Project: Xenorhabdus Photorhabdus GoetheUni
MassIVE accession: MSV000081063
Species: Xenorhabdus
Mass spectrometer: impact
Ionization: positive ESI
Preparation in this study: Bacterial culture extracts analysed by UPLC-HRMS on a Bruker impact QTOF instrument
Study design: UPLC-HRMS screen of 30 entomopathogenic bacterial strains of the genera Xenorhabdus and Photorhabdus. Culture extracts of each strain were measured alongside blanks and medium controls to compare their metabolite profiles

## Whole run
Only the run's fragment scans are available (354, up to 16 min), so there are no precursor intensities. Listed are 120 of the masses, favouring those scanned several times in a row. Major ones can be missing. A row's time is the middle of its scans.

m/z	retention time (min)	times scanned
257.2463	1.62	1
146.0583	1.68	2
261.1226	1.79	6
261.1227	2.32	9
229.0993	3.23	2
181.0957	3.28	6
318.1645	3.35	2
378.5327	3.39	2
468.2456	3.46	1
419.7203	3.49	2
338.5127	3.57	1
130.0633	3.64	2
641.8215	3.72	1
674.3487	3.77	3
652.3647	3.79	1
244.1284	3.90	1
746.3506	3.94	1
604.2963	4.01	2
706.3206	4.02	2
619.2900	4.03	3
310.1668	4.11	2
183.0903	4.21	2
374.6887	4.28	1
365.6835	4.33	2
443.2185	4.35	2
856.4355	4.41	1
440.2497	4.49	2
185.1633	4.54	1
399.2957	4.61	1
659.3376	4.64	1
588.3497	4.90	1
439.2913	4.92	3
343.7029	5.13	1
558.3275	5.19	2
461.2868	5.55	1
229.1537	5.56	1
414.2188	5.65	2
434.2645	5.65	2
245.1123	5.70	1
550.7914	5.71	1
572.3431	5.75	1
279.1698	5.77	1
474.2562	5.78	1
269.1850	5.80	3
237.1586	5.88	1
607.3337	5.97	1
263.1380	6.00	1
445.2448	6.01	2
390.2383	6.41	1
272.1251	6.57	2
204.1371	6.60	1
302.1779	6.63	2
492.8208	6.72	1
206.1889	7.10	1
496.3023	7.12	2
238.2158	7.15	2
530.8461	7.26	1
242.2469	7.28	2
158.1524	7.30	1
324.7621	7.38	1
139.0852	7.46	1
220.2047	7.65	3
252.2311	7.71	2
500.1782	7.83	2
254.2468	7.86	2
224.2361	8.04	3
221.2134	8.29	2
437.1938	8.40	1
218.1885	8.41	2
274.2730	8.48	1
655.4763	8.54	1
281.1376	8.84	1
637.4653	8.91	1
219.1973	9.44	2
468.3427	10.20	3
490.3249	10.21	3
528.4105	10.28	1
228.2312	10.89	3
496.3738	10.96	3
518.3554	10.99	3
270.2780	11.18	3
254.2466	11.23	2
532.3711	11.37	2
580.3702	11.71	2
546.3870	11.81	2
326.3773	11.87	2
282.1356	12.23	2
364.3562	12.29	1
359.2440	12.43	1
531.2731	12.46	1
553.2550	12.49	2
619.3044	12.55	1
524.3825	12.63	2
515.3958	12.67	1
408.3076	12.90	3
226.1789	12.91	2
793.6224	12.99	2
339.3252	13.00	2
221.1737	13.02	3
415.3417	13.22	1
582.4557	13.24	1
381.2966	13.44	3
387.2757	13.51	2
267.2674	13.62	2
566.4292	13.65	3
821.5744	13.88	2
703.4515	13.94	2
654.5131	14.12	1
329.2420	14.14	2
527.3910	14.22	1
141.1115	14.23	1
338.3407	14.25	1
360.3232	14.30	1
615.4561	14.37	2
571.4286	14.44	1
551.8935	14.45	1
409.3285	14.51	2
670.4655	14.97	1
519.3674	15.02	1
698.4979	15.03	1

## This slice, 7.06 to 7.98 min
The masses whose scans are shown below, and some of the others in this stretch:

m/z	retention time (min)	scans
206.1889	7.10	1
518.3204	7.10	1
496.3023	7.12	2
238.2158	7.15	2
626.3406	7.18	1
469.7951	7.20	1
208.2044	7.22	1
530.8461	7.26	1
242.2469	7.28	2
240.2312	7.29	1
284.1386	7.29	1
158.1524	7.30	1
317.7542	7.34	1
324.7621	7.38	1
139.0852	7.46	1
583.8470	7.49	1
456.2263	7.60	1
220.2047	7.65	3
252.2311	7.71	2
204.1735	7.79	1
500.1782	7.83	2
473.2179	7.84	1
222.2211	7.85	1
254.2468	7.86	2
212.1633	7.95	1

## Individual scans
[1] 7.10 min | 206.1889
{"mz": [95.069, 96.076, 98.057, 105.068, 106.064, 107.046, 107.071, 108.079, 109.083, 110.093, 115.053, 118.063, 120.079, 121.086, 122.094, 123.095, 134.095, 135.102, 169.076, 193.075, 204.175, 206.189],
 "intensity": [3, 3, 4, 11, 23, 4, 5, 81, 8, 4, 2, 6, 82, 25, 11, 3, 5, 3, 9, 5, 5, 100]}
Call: The ion is C14H24N+.
Assigned peaks:
206.189 = C14H24N+ (precursor)
134.095 = C9H12N+ (loss of C5H12)
122.094 = C8H12N+ (loss of C6H12)
120.079 = C8H10N+ (loss of C6H14)
108.079 = C7H10N+ (loss of C7H14)
106.064 = C7H8N+
105.068 = C8H9+

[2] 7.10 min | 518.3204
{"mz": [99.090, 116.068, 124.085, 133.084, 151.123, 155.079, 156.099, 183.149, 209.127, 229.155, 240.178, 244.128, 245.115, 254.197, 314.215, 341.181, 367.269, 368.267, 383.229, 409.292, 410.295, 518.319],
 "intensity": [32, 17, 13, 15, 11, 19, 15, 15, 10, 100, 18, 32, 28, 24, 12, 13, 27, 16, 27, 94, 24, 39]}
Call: Tentative formulas, best first: C28H44N3O6+ 0.08. Small ions: 116.068 C5H10NO2+, 99.090 C5H11N2+.

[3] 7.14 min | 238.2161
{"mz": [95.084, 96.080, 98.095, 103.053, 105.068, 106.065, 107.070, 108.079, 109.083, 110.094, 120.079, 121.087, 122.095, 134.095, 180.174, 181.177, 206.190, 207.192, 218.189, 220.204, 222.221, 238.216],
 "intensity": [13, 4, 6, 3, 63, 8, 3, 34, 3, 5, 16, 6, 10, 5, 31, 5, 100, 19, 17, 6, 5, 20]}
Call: C15H28NO+; most likely C15H27NO as [M+H]+. No structure assigned.
Assigned peaks:
238.216 = C15H28NO+ (precursor)
220.204 = C15H26N+ (loss of H2O)
206.190 = C14H24N+ (loss of CH4O)
180.174 = C12H22N+ (loss of C3H6O)
122.095 = C8H12N+
120.079 = C8H10N+
110.094 = C7H12N+
108.079 = C7H10N+
106.065 = C7H8N+
105.068 = C8H9+
98.095 = C6H12N+
95.084 = C7H11+

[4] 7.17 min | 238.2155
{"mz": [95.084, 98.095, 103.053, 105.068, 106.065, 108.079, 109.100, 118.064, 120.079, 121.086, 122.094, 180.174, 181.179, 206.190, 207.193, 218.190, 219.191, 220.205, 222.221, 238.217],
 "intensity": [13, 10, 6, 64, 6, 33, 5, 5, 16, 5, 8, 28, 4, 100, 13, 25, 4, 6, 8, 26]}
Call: C15H28NO+; most likely C15H27NO as [M+H]+. No structure assigned.
Assigned peaks:
238.217 = C15H28NO+ (precursor)
220.205 = C15H26N+ (loss of H2O)
206.190 = C14H24N+ (loss of CH4O)
180.174 = C12H22N+ (loss of C3H6O)
122.094 = C8H12N+
120.079 = C8H10N+
109.100 = C8H13+
108.079 = C7H10N+
106.065 = C7H8N+
105.068 = C8H9+
103.053 = C8H7+
98.095 = C6H12N+
95.084 = C7H11+

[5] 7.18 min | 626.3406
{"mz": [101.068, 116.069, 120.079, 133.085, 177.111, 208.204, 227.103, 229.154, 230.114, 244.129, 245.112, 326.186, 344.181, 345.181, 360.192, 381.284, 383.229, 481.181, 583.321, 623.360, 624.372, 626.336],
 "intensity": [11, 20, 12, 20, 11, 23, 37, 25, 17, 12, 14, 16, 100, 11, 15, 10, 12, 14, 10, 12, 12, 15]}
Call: Small ions: 116.069 C5H10NO2+, 101.068 C4H9N2O+.

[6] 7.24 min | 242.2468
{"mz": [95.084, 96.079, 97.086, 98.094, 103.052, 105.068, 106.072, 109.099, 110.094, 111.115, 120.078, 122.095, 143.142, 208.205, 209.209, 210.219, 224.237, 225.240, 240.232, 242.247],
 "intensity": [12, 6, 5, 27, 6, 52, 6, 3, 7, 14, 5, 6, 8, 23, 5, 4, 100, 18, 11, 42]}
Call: C15H32NO+; most likely C15H31NO as [M+H]+. No structure assigned.
Assigned peaks:
242.247 = C15H32NO+ (precursor)
224.237 = C15H30N+ (loss of H2O)
210.219 = C14H28N+ (loss of CH4O)
208.205 = C14H26N+
143.142 = C9H19O+ (loss of C6H13N)
111.115 = C8H15+
110.094 = C7H12N+
98.094 = C6H12N+
96.079 = C6H10N+
95.084 = C7H11+

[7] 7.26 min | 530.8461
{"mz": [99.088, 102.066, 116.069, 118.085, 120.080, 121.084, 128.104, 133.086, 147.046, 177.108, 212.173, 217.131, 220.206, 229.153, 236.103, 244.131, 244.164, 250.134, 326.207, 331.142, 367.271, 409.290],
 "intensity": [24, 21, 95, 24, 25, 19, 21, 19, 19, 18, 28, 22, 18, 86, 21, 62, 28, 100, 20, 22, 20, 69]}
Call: Small ions: 121.084 C5H13O3+, 120.080 C8H10N+, 118.085 C5H12NO2+, 116.069 C5H10NO2+. Often a marker: 120.080 (phenylalanine immonium); isomers are possible.

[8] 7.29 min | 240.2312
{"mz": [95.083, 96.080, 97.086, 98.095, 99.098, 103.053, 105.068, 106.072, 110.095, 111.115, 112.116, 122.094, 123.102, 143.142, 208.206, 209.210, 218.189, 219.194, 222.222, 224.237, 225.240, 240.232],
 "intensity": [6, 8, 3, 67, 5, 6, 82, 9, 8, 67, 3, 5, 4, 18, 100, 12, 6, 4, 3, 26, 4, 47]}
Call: The ion is C15H30NO+.
Assigned peaks:
240.232 = C15H30NO+ (precursor)
208.206 = C14H26N+ (loss of CH4O)
143.142 = C9H19O+ (loss of C6H11N)
122.094 = C8H12N+
111.115 = C8H15+
110.095 = C7H12N+
105.068 = C8H9+
98.095 = C6H12N+
96.080 = C6H10N+
95.083 = C7H11+

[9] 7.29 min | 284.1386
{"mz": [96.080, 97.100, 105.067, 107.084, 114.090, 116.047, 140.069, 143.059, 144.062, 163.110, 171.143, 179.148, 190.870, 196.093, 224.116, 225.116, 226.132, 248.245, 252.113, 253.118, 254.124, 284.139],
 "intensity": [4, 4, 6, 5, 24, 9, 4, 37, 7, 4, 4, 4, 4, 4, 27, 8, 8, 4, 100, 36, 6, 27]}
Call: Best ion formula, uncertain: C16H18N3O2+.
Assigned peaks:
284.139 = C16H18N3O2+ (precursor)
254.124 = C15H16N3O+ (loss of CH2O)
252.113 = C15H14N3O+ (loss of CH4O)
226.132 = C14H16N3+ (loss of C2H2O2)
224.116 = C14H14N3+ (loss of C2H4O2)
143.059 = C9H7N2+
140.069 = C7H10NO2+
116.047 = C8H6N+
114.090 = C6H12NO+
107.084 = C8H11+
105.067 = C8H9+
96.080 = C6H10N+

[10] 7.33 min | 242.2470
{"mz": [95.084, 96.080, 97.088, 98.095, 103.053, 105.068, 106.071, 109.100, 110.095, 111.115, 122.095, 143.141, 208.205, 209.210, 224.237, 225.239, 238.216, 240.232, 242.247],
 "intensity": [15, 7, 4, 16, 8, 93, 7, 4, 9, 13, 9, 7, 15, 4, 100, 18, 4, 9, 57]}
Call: C15H32NO+; most likely C15H31NO as [M+H]+. No structure assigned.
Assigned peaks:
242.247 = C15H32NO+ (precursor)
224.237 = C15H30N+ (loss of H2O)
208.205 = C14H26N+
143.141 = C9H19O+ (loss of C6H13N)
111.115 = C8H15+
110.095 = C7H12N+
109.100 = C8H13+
98.095 = C6H12N+
96.080 = C6H10N+
95.084 = C7H11+

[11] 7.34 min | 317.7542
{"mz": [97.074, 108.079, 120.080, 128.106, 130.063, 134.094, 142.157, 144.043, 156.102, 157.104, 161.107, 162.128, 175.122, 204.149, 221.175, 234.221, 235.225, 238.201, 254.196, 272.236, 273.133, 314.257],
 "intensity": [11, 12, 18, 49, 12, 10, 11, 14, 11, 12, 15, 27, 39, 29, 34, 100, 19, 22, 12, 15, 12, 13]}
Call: No annotation.

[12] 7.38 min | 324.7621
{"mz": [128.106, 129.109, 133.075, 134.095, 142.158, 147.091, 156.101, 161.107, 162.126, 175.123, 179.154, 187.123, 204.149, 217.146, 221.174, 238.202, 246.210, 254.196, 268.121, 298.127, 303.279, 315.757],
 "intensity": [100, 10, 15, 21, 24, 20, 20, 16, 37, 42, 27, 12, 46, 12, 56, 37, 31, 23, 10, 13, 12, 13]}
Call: Unknown.

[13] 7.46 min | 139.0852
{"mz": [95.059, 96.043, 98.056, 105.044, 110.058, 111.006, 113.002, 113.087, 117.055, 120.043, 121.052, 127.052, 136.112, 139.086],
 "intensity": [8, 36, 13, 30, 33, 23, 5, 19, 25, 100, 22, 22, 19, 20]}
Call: Tentative formulas, best first: C7H11N2O+ 0.10.

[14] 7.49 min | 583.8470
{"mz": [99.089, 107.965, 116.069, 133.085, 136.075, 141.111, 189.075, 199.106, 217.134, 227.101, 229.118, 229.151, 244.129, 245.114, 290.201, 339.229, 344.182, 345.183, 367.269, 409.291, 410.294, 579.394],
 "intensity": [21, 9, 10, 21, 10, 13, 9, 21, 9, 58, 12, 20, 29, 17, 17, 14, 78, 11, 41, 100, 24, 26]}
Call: Small ions: 116.069 C5H10NO2+, 99.089 C5H11N2+.

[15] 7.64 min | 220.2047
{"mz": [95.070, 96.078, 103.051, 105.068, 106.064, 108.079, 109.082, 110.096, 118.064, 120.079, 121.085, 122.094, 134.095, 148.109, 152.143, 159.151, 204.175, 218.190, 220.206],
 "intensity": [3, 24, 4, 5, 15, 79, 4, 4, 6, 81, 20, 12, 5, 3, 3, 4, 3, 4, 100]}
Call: The ion is C15H26N+.
Assigned peaks:
220.206 = C15H26N+ (precursor)
152.143 = C10H18N+ (loss of C5H8)
134.095 = C9H12N+ (loss of C6H14)
122.094 = C8H12N+ (loss of C7H14)
120.079 = C8H10N+
110.096 = C7H12N+
108.079 = C7H10N+
106.064 = C7H8N+
105.068 = C8H9+
96.078 = C6H10N+

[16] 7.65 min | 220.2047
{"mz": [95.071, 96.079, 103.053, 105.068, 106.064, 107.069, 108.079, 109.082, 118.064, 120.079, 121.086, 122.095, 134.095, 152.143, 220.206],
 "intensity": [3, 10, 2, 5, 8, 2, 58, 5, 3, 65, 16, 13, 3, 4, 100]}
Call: The ion is C15H26N+.
Assigned peaks:
220.206 = C15H26N+ (precursor)
152.143 = C10H18N+ (loss of C5H8)
134.095 = C9H12N+ (loss of C6H14)
122.095 = C8H12N+ (loss of C7H14)
120.079 = C8H10N+
108.079 = C7H10N+
106.064 = C7H8N+
105.068 = C8H9+
96.079 = C6H10N+

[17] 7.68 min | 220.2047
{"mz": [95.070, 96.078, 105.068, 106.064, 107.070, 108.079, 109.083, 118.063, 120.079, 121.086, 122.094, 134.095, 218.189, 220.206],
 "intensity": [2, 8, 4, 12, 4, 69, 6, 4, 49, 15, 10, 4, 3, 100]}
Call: The ion is C15H26N+.
Assigned peaks:
220.206 = C15H26N+ (precursor)
134.095 = C9H12N+ (loss of C6H14)
122.094 = C8H12N+ (loss of C7H14)
120.079 = C8H10N+
108.079 = C7H10N+
106.064 = C7H8N+
105.068 = C8H9+
96.078 = C6H10N+

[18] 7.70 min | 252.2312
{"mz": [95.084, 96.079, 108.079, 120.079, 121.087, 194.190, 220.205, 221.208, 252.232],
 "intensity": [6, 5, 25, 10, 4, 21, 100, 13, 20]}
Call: The ion is C16H30NO+.
Assigned peaks:
252.232 = C16H30NO+ (precursor)
220.205 = C15H26N+ (loss of CH4O)
194.190 = C13H24N+ (loss of C3H6O)
120.079 = C8H10N+
108.079 = C7H10N+
96.079 = C6H10N+
95.084 = C7H11+

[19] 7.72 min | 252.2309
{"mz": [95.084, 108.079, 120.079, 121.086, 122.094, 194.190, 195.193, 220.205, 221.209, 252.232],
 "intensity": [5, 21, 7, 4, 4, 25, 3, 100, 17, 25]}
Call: The ion is C16H30NO+.
Assigned peaks:
252.232 = C16H30NO+ (precursor)
220.205 = C15H26N+ (loss of CH4O)
194.190 = C13H24N+ (loss of C3H6O)
122.094 = C8H12N+
120.079 = C8H10N+
108.079 = C7H10N+
95.084 = C7H11+

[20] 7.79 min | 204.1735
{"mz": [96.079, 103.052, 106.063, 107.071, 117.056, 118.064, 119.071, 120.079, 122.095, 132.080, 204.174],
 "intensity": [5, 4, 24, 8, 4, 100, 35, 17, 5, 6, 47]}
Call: The ion is C14H22N+.
Assigned peaks:
204.174 = C14H22N+ (precursor)
132.080 = C9H10N+ (loss of C5H12)
122.095 = C8H12N+ (loss of C6H10)
120.079 = C8H10N+ (loss of C6H12)
118.064 = C8H8N+ (loss of C6H14)
106.063 = C7H8N+ (loss of C7H14)
96.079 = C6H10N+

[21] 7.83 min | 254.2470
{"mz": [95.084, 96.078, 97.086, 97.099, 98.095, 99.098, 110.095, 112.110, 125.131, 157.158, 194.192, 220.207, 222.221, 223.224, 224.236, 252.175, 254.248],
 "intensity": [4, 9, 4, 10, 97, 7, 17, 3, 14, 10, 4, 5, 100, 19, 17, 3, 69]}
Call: The ion is C16H32NO+.
Assigned peaks:
254.248 = C16H32NO+ (precursor)
224.236 = C15H30N+ (loss of CH2O)
222.221 = C15H28N+ (loss of CH4O)
157.158 = C10H21O+ (loss of C6H11N)
125.131 = C9H17+
110.095 = C7H12N+
98.095 = C6H12N+
97.099 = C7H13+
96.078 = C6H10N+

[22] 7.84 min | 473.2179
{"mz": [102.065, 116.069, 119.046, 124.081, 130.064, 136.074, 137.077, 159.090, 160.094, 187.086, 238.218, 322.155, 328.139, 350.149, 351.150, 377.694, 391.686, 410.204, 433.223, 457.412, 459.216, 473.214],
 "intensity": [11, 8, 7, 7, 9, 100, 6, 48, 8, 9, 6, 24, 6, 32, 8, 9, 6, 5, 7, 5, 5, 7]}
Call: Small ions: 116.069 C5H10NO2+.

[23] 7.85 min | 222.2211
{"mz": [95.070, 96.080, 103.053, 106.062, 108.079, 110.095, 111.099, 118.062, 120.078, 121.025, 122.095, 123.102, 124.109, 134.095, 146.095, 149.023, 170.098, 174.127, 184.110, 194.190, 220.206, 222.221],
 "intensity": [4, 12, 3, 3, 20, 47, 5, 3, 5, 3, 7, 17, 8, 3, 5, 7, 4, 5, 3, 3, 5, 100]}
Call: C15H28N+; most likely C15H27N as [M+H]+. No structure assigned.
Assigned peaks:
222.221 = C15H28N+ (precursor)
194.190 = C13H24N+ (loss of C2H4)
124.109 = C8H14N+ (loss of C7H14)
122.095 = C8H12N+
110.095 = C7H12N+
108.079 = C7H10N+
96.080 = C6H10N+
Structure candidates for C15H27N [M+H]+, most likely first:
CCCCCCCCC=CC1=NCCCC1 (in silico) (0.13)
something else (0.87)

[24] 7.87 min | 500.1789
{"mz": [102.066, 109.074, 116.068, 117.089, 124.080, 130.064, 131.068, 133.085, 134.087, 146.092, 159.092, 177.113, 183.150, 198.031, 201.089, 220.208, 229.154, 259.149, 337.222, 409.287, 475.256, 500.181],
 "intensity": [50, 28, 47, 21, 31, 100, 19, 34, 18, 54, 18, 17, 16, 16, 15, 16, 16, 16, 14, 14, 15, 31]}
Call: Small ions: 116.068 C5H10NO2+.

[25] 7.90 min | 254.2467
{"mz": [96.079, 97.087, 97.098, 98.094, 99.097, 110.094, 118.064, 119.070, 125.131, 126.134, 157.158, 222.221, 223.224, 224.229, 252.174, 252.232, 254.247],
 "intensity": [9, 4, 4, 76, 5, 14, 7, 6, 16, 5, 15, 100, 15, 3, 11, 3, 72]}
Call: C16H32NO+; most likely C16H31NO as [M+H]+. No structure assigned.
Assigned peaks:
254.247 = C16H32NO+ (precursor)
222.221 = C15H28N+ (loss of CH4O)
157.158 = C10H21O+ (loss of C6H11N)
125.131 = C9H17+
110.094 = C7H12N+
98.094 = C6H12N+
97.098 = C7H13+
96.079 = C6H10N+

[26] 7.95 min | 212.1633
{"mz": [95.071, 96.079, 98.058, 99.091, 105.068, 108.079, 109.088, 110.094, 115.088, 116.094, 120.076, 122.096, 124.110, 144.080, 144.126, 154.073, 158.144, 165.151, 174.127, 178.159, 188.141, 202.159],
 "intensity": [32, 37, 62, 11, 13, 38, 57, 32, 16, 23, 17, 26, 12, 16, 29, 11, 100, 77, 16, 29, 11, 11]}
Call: Best ion formula, uncertain: C12H22NO2+.
Assigned peaks:
124.110 = C8H14N+ (loss of C4H8O2)
122.096 = C8H12N+ (loss of C4H10O2)
110.094 = C7H12N+
108.079 = C7H10N+
105.068 = C8H9+
98.058 = C5H8NO+
96.079 = C6H10N+

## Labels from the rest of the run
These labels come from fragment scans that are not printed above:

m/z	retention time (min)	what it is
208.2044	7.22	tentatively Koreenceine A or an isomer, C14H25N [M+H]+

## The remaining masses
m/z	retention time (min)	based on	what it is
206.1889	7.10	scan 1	C14H24N+
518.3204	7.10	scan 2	unlabelled
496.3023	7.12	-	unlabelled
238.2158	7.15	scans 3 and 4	probably C15H27NO [M+H]+
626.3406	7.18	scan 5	unlabelled
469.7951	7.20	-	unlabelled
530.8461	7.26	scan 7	unlabelled
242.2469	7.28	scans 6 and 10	probably C15H31NO [M+H]+
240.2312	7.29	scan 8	C15H30NO+
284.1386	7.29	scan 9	tentatively C16H18N3O2+
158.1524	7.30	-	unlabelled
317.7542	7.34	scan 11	unlabelled
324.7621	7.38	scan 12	unlabelled
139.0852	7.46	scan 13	unlabelled
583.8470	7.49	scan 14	unlabelled
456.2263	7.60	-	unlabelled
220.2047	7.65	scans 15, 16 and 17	C15H26N+
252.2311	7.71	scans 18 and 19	C16H30NO+
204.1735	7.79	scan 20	C14H22N+
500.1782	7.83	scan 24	unlabelled
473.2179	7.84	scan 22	unlabelled
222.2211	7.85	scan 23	probably C15H27N [M+H]+
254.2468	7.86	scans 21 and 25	probably C16H31NO [M+H]+
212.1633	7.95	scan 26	tentatively C12H22NO2+